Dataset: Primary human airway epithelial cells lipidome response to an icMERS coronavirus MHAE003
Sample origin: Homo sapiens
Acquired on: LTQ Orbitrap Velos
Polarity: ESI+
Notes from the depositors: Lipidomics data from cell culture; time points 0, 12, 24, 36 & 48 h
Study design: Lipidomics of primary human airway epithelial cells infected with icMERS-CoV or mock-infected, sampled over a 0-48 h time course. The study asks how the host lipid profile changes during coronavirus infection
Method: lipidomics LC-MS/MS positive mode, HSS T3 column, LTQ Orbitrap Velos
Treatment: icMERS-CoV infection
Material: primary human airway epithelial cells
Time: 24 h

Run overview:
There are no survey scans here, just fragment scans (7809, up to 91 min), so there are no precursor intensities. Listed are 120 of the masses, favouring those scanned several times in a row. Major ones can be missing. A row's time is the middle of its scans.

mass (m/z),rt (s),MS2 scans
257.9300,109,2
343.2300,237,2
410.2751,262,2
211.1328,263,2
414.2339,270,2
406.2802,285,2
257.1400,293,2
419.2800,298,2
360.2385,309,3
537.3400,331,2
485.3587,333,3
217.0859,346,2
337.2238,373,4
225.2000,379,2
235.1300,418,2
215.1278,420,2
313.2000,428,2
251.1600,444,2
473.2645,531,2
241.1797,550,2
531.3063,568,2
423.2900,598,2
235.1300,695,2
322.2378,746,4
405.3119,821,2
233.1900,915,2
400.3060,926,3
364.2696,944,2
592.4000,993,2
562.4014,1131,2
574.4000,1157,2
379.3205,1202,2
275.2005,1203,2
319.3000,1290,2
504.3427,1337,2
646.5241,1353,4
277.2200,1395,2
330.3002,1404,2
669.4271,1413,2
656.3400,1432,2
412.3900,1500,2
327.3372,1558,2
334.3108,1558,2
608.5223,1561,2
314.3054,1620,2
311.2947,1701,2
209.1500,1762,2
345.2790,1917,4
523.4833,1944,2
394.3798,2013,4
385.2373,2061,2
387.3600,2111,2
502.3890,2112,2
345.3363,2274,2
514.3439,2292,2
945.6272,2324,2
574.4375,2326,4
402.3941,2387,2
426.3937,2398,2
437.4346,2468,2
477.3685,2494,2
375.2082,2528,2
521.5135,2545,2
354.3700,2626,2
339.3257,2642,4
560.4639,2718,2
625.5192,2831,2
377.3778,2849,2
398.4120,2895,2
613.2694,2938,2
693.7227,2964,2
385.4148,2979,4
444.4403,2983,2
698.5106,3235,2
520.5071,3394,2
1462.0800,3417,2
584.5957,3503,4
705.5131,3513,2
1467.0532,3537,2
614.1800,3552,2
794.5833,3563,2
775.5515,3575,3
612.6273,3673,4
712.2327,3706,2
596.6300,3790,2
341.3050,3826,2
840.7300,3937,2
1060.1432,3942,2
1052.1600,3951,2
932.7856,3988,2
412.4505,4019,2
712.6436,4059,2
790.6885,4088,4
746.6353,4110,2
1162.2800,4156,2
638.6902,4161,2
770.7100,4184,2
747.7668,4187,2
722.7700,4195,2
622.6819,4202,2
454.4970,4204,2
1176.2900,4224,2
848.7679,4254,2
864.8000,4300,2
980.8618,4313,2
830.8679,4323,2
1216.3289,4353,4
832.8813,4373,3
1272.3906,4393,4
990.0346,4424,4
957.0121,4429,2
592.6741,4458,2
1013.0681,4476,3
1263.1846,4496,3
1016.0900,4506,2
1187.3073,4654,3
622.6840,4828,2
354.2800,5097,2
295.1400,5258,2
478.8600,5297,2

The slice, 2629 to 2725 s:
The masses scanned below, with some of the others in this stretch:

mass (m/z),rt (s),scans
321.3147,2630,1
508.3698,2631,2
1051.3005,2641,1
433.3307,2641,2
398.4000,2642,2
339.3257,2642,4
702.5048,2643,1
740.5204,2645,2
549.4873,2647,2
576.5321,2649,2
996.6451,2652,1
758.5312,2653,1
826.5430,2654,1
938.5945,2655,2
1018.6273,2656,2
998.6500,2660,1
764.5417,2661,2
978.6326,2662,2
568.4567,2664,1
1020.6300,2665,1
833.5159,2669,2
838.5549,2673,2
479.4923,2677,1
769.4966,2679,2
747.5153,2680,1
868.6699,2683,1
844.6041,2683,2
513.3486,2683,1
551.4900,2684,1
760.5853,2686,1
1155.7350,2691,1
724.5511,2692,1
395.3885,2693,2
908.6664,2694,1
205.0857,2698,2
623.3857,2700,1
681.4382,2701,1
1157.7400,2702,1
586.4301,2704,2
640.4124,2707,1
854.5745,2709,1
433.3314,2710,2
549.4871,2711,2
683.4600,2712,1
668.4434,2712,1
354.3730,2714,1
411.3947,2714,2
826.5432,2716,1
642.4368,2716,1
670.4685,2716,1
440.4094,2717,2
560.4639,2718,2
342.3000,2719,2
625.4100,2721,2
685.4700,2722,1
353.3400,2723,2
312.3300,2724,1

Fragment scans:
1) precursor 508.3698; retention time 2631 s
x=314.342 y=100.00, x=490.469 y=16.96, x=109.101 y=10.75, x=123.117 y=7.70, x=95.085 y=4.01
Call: Small ions: 123.117 C9H15+, 109.101 C8H13+.

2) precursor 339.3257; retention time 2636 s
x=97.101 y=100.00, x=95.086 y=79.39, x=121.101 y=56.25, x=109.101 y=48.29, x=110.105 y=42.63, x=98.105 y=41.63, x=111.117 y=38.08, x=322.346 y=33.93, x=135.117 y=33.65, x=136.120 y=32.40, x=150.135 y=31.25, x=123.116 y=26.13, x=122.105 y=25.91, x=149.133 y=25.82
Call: Best ion formula, uncertain: C22H43O2+. This scan alone may not settle the call.
Fragment ions:
- 95.086: C7H11+
- 97.101: C7H13+
- 109.101: C8H13+
- 111.117: C8H15+
- 121.101: C9H13+
- 123.116: C9H15+
- 135.117: C10H15+
- 149.133: C11H17+

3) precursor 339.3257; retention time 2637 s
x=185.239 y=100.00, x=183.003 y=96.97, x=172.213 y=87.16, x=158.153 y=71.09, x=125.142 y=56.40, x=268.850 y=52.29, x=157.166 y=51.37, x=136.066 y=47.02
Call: Best ion formula, uncertain: C22H43O2+. Some main peaks are unassigned, so the spectrum may be mixed.

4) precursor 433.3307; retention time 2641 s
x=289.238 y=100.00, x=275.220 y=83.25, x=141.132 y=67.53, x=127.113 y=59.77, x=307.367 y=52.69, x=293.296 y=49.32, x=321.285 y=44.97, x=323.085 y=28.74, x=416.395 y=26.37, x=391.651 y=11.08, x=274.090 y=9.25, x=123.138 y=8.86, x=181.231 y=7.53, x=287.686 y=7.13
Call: The ion is C27H45O4+. Some main peaks are unassigned, so the spectrum may be mixed.

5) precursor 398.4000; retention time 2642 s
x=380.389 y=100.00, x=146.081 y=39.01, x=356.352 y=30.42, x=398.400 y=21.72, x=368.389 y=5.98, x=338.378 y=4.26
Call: Best ion formula, uncertain: C25H52NO2+.
Fragment ions:
- 338.378: C23H48N+ (loss of C2H4O2)
- 356.352: C22H46NO2+ (loss of C3H6)
- 368.389: C24H50NO+ (loss of CH2O)
- 380.389: C25H50NO+ (loss of H2O)
- 398.400: C25H52NO2+ (precursor)

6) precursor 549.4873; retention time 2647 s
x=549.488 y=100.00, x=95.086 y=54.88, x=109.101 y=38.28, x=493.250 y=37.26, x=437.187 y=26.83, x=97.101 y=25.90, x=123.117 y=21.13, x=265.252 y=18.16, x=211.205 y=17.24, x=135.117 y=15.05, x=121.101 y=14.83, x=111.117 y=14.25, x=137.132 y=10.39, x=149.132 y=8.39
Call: Best ion formula, uncertain: C35H65O4+.
Fragment ions:
- 95.086: C7H11+
- 97.101: C7H13+
- 109.101: C8H13+
- 111.117: C8H15+
- 121.101: C9H13+
- 123.117: C9H15+
- 135.117: C10H15+
- 137.132: C10H17+
- 149.132: C11H17+
- 211.205: C14H27O+
- 265.252: C18H33O+
- 549.488: C35H65O4+ (precursor)

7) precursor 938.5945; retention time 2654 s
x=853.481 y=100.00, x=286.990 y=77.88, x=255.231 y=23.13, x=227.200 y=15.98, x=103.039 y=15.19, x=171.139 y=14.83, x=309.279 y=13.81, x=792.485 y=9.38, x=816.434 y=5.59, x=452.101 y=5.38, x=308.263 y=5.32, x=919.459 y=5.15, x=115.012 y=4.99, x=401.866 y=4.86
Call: Small ions: 171.139 C10H19O2+, 103.039 C4H7O3+.

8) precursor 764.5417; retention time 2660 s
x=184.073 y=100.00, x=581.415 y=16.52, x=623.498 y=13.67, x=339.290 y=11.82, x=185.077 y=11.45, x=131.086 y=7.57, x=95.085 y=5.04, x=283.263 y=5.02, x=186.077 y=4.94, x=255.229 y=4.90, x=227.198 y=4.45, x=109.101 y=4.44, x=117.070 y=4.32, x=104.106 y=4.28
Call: A weak lead: PS 34:0, C40H78NO10P, [M+H]+.
Fragment ions:
- 95.085: C7H11+
- 104.106: C5H14NO+
- 109.101: C8H13+
- 117.070: C9H9+
- 131.086: C10H11+
- 184.073: C5H15NO4P+
- 283.263: C18H35O2+
- 339.290: C21H39O3+

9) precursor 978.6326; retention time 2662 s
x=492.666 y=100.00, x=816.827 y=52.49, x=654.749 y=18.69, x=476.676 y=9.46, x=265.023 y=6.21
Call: The ion is C50H92NO17+. This scan alone may not settle the call. Some main peaks are unassigned, so the spectrum may be mixed.

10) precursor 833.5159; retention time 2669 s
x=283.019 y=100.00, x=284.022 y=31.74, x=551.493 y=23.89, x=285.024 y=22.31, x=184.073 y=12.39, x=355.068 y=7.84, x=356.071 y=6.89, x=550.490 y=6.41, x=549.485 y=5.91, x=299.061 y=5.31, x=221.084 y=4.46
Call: Best ion formula, uncertain: C41H79NaO13P+.
Fragment ions:
- 283.019: C6H13NaO9P+

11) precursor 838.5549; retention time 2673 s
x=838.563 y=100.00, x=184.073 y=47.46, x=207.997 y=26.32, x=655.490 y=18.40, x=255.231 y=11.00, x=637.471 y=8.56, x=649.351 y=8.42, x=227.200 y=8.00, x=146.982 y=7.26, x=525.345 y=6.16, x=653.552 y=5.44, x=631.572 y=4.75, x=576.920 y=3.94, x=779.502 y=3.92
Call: Best ion formula, uncertain: C46H81NO10P+. This scan alone may not settle the call.
Fragment ions:
- 184.073: C5H15NO4P+
- 227.200: C14H27O2+
- 255.231: C16H31O2+
- 838.563: C46H81NO10P+ (precursor)

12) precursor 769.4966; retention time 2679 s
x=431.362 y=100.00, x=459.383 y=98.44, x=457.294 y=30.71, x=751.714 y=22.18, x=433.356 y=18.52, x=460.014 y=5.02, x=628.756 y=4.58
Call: Best ion formula, uncertain: C40H75NaO10P+. Another ion of the same compound would help confirm this.

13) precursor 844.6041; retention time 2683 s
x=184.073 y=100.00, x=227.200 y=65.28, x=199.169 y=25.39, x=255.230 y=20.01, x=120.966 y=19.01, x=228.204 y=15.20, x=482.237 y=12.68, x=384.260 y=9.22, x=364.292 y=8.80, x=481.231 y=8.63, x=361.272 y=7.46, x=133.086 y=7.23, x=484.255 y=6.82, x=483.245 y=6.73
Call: A weak lead: PS 40:2, C46H86NO10P, [M+H]+.
Fragment ions:
- 184.073: C5H15NO4P+
- 199.169: C12H23O2+
- 227.200: C14H27O2+
- 255.230: C16H31O2+
- 361.272: C23H37O3+

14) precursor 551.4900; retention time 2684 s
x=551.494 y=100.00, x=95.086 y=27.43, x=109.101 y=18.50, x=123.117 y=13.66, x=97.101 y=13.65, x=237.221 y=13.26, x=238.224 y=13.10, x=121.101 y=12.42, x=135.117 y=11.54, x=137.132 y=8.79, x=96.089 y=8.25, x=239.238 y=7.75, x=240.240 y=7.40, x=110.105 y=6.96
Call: Small ions: 137.132 C10H17+, 135.117 C10H15+, 123.117 C9H15+, 121.101 C9H13+, 109.101 C8H13+, 97.101 C7H13+, 95.086 C7H11+.

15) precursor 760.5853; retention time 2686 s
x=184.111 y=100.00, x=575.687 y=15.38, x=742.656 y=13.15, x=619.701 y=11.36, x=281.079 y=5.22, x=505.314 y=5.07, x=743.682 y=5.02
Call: A weak lead: PC 34:1, C42H82NO8P, [M+H]+.
Fragment ions:
- 184.111: C6H19NO3P+
- 281.079: C10H18O7P+

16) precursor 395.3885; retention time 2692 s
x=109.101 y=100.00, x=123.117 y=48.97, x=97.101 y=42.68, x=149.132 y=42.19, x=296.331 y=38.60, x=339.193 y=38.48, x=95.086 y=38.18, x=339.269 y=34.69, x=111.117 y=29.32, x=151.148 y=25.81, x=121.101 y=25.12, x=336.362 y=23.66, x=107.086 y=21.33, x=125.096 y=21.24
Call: Likely formula C26H50O2 ([M+H]+, ion C26H51O2+).
Fragment ions:
- 95.086: C7H11+
- 97.101: C7H13+
- 107.086: C8H11+
- 109.101: C8H13+
- 111.117: C8H15+
- 121.101: C9H13+
- 123.117: C9H15+
- 125.096: C8H13O+
- 149.132: C11H17+
- 151.148: C11H19+

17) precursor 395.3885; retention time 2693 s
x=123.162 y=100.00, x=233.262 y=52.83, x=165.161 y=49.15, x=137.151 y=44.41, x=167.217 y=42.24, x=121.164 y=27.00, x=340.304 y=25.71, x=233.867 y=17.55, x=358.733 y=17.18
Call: The ion is C26H51O2+. This scan alone may not settle the call. Some main peaks are unassigned, so the spectrum may be mixed.

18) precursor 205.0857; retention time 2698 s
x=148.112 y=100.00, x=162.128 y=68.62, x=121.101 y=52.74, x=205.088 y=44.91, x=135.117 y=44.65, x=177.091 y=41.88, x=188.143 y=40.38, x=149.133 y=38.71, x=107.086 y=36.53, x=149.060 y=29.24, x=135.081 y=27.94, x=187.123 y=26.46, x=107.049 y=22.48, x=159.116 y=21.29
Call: Best ion formula, uncertain: C12H13O3+. This scan alone may not settle the call.

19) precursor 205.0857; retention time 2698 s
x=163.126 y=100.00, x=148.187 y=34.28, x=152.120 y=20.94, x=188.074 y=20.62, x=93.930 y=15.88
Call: Best ion formula, uncertain: C12H13O3+. Some main peaks are unassigned, so the spectrum may be mixed.

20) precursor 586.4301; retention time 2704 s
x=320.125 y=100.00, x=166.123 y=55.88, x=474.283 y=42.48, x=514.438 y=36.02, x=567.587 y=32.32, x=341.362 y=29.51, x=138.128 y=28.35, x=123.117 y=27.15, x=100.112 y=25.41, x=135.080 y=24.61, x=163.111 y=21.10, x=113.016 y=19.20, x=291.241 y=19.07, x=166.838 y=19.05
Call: Small ions: 138.128 C9H16N+, 123.117 C9H15+, 100.112 C6H14N+.

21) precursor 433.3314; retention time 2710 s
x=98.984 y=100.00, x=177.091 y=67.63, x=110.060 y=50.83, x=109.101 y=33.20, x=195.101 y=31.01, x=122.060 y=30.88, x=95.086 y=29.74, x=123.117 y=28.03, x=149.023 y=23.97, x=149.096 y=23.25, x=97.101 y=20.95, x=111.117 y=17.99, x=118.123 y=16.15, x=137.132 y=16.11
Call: Best ion formula, uncertain: C27H45O4+. This scan alone may not settle the call.
Fragment ions:
- 95.086: C7H11+
- 97.101: C7H13+
- 109.101: C8H13+
- 111.117: C8H15+
- 123.117: C9H15+
- 137.132: C10H17+
- 149.023: C8H5O3+
- 149.096: C10H13O+
- 177.091: C11H13O2+
- 195.101: C11H15O3+

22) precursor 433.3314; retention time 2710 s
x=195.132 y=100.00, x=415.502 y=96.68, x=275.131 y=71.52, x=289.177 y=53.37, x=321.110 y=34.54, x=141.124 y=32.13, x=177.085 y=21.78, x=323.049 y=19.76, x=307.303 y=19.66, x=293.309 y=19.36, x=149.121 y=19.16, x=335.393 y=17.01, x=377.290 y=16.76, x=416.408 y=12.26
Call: Best ion formula, uncertain: C27H45O4+. This scan alone may not settle the call. Some main peaks are unassigned, so the spectrum may be mixed.

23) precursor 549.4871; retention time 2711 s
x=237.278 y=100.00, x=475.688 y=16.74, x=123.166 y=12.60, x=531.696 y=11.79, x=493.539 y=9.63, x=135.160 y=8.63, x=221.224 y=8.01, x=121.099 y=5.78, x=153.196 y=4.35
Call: The ion is C35H65O4+. This scan alone may not settle the call.

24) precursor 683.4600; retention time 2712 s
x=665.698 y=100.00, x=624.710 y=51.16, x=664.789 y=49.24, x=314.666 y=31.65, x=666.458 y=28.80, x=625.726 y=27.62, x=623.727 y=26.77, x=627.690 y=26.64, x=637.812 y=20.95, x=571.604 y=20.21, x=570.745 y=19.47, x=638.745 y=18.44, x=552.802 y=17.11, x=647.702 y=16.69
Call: Best ion formula, uncertain: C40H63N2O7+. Another ion of the same compound would help confirm this. Some main peaks are unassigned, so the spectrum may be mixed.

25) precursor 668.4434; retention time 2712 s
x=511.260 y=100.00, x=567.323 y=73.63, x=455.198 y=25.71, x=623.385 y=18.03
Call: Mass differences fit C2H7N to 623.385. Tentative formulas, best first: C40H63NO5P+ 0.08.

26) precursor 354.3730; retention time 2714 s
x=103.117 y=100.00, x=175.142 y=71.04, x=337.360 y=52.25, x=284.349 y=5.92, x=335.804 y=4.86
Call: The ion is C23H48NO+. This scan alone may not settle the call. Some main peaks are unassigned, so the spectrum may be mixed.

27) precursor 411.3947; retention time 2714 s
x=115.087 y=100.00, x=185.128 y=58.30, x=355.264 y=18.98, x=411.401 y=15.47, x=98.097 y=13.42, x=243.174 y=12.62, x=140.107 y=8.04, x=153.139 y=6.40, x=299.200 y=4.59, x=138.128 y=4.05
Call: Small ions: 153.139 C9H17N2+, 115.087 C5H11N2O+, 98.097 C6H12N+. Tentative formulas, best first: C25H51N2O2+ 0.20.

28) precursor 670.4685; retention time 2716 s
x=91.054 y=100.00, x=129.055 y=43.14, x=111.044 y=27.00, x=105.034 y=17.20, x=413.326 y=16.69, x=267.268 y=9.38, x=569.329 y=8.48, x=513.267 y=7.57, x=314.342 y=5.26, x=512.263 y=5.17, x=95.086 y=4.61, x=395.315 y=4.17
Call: Small ions: 91.054 C7H7+. Tentative formulas, best first: C40H64NO7+ 0.33.

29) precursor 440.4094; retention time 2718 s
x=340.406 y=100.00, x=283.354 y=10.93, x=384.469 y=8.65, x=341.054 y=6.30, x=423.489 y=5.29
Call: Best ion formula, uncertain: C27H54NO3+.

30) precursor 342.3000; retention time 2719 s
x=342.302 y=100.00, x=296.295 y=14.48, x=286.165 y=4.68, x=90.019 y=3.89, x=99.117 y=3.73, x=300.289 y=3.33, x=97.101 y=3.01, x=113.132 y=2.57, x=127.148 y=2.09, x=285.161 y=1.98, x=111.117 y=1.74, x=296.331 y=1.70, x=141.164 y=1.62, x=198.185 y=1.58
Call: Likely formula C20H39NO3 ([M+H]+, ion C20H40NO3+). Likely class: Carboxylic acids and derivatives.
Fragment ions:
- 90.019: C2H4NO3+
- 97.101: C7H13+
- 99.117: C7H15+
- 111.117: C8H15+
- 113.132: C8H17+
- 127.148: C9H19+
- 141.164: C10H21+
- 198.185: C12H24NO+ (loss of C8H16O2)
- 296.295: C19H38NO+ (loss of CH2O2)
- 300.289: C18H38NO2+ (loss of C2H2O)
- 342.302: C20H40NO3+ (precursor)

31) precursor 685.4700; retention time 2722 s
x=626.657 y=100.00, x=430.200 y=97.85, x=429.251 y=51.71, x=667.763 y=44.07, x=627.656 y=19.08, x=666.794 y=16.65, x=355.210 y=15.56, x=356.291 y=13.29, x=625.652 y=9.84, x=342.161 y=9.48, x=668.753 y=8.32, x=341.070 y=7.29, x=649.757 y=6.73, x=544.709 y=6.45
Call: Reads as siloxane background ion. This scan alone may not settle the call.

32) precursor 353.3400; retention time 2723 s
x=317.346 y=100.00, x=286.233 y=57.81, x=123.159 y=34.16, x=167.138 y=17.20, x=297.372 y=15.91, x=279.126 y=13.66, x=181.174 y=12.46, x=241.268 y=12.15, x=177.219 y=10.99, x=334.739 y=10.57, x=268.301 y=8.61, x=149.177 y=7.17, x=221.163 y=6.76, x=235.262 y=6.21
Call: The ion is C23H45O2+. This scan alone may not settle the call. Some main peaks are unassigned, so the spectrum may be mixed.

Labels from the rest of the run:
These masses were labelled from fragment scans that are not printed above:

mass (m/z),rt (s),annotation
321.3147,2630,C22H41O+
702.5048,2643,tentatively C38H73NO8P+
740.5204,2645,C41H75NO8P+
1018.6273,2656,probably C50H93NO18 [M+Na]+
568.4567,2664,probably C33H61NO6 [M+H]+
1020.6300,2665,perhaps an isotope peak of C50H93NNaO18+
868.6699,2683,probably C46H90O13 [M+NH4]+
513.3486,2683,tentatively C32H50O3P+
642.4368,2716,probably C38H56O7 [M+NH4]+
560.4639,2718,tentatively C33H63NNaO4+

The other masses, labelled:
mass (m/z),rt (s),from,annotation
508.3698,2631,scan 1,unknown
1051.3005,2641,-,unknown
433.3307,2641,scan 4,probably C27H45O4+ (the spectrum may be mixed)
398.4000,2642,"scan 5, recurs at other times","tentatively C25H52NO2+ (perhaps background, or a peak's tail)"
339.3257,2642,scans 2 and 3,tentatively C22H43O2+
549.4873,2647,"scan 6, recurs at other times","tentatively C35H65O4+ (perhaps background, or a peak's tail)"
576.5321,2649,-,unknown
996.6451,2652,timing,probably [M+H]+ of the molecule that gives 1018.6273 (C50H93NO18)
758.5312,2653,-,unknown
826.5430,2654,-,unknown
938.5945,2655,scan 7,unknown
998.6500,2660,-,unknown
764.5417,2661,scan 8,"tentatively PS 34:0, C40H78NO10P [M+H]+"
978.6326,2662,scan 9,probably C50H92NO17+ (the spectrum may be mixed)
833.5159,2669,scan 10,tentatively C41H79NaO13P+
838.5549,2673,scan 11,tentatively C46H81NO10P+
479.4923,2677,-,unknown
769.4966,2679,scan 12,tentatively C40H75NaO10P+
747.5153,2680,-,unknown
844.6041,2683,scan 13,"tentatively PS 40:2, C46H86NO10P [M+H]+"
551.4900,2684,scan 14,unknown
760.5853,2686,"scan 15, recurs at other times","tentatively PC 34:1, C42H82NO8P [M+H]+ (perhaps background, or a peak's tail)"
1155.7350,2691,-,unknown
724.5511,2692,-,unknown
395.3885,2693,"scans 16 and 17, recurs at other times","probably C26H50O2 [M+H]+ (perhaps background, or a peak's tail)"
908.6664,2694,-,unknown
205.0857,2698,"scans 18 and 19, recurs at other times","tentatively C12H13O3+ (perhaps background, or a peak's tail)"
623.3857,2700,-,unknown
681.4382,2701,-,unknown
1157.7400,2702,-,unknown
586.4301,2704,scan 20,unknown
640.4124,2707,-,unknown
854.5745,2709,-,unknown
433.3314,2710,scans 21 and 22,tentatively C27H45O4+
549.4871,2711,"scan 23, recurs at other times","probably C35H65O4+ (perhaps background, or a peak's tail)"
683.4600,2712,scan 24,tentatively C40H63N2O7+ (the spectrum may be mixed)
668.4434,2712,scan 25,unknown
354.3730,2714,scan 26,probably C23H48NO+ (the spectrum may be mixed)
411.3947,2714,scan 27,unknown
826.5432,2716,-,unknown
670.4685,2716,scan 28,unknown
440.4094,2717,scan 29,tentatively C27H54NO3+
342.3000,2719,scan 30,probably C20H39NO3 [M+H]+
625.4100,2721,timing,probably [M+H]+ of the molecule that gives 642.4368 (C38H56O7)
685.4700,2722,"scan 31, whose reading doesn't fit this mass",unknown
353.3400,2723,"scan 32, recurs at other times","probably C23H45O2+ (the spectrum may be mixed) (perhaps background, or a peak's tail)"
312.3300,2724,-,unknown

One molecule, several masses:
- At 2656 s, 2 masses probably come from one molecule, C50H93NO18: 1018.6273 [M+Na]+ and 996.6451 [M+H]+.
- At 2716 s, 2 masses probably come from one molecule, C38H56O7: 642.4368 [M+NH4]+ and 625.4100 [M+H]+.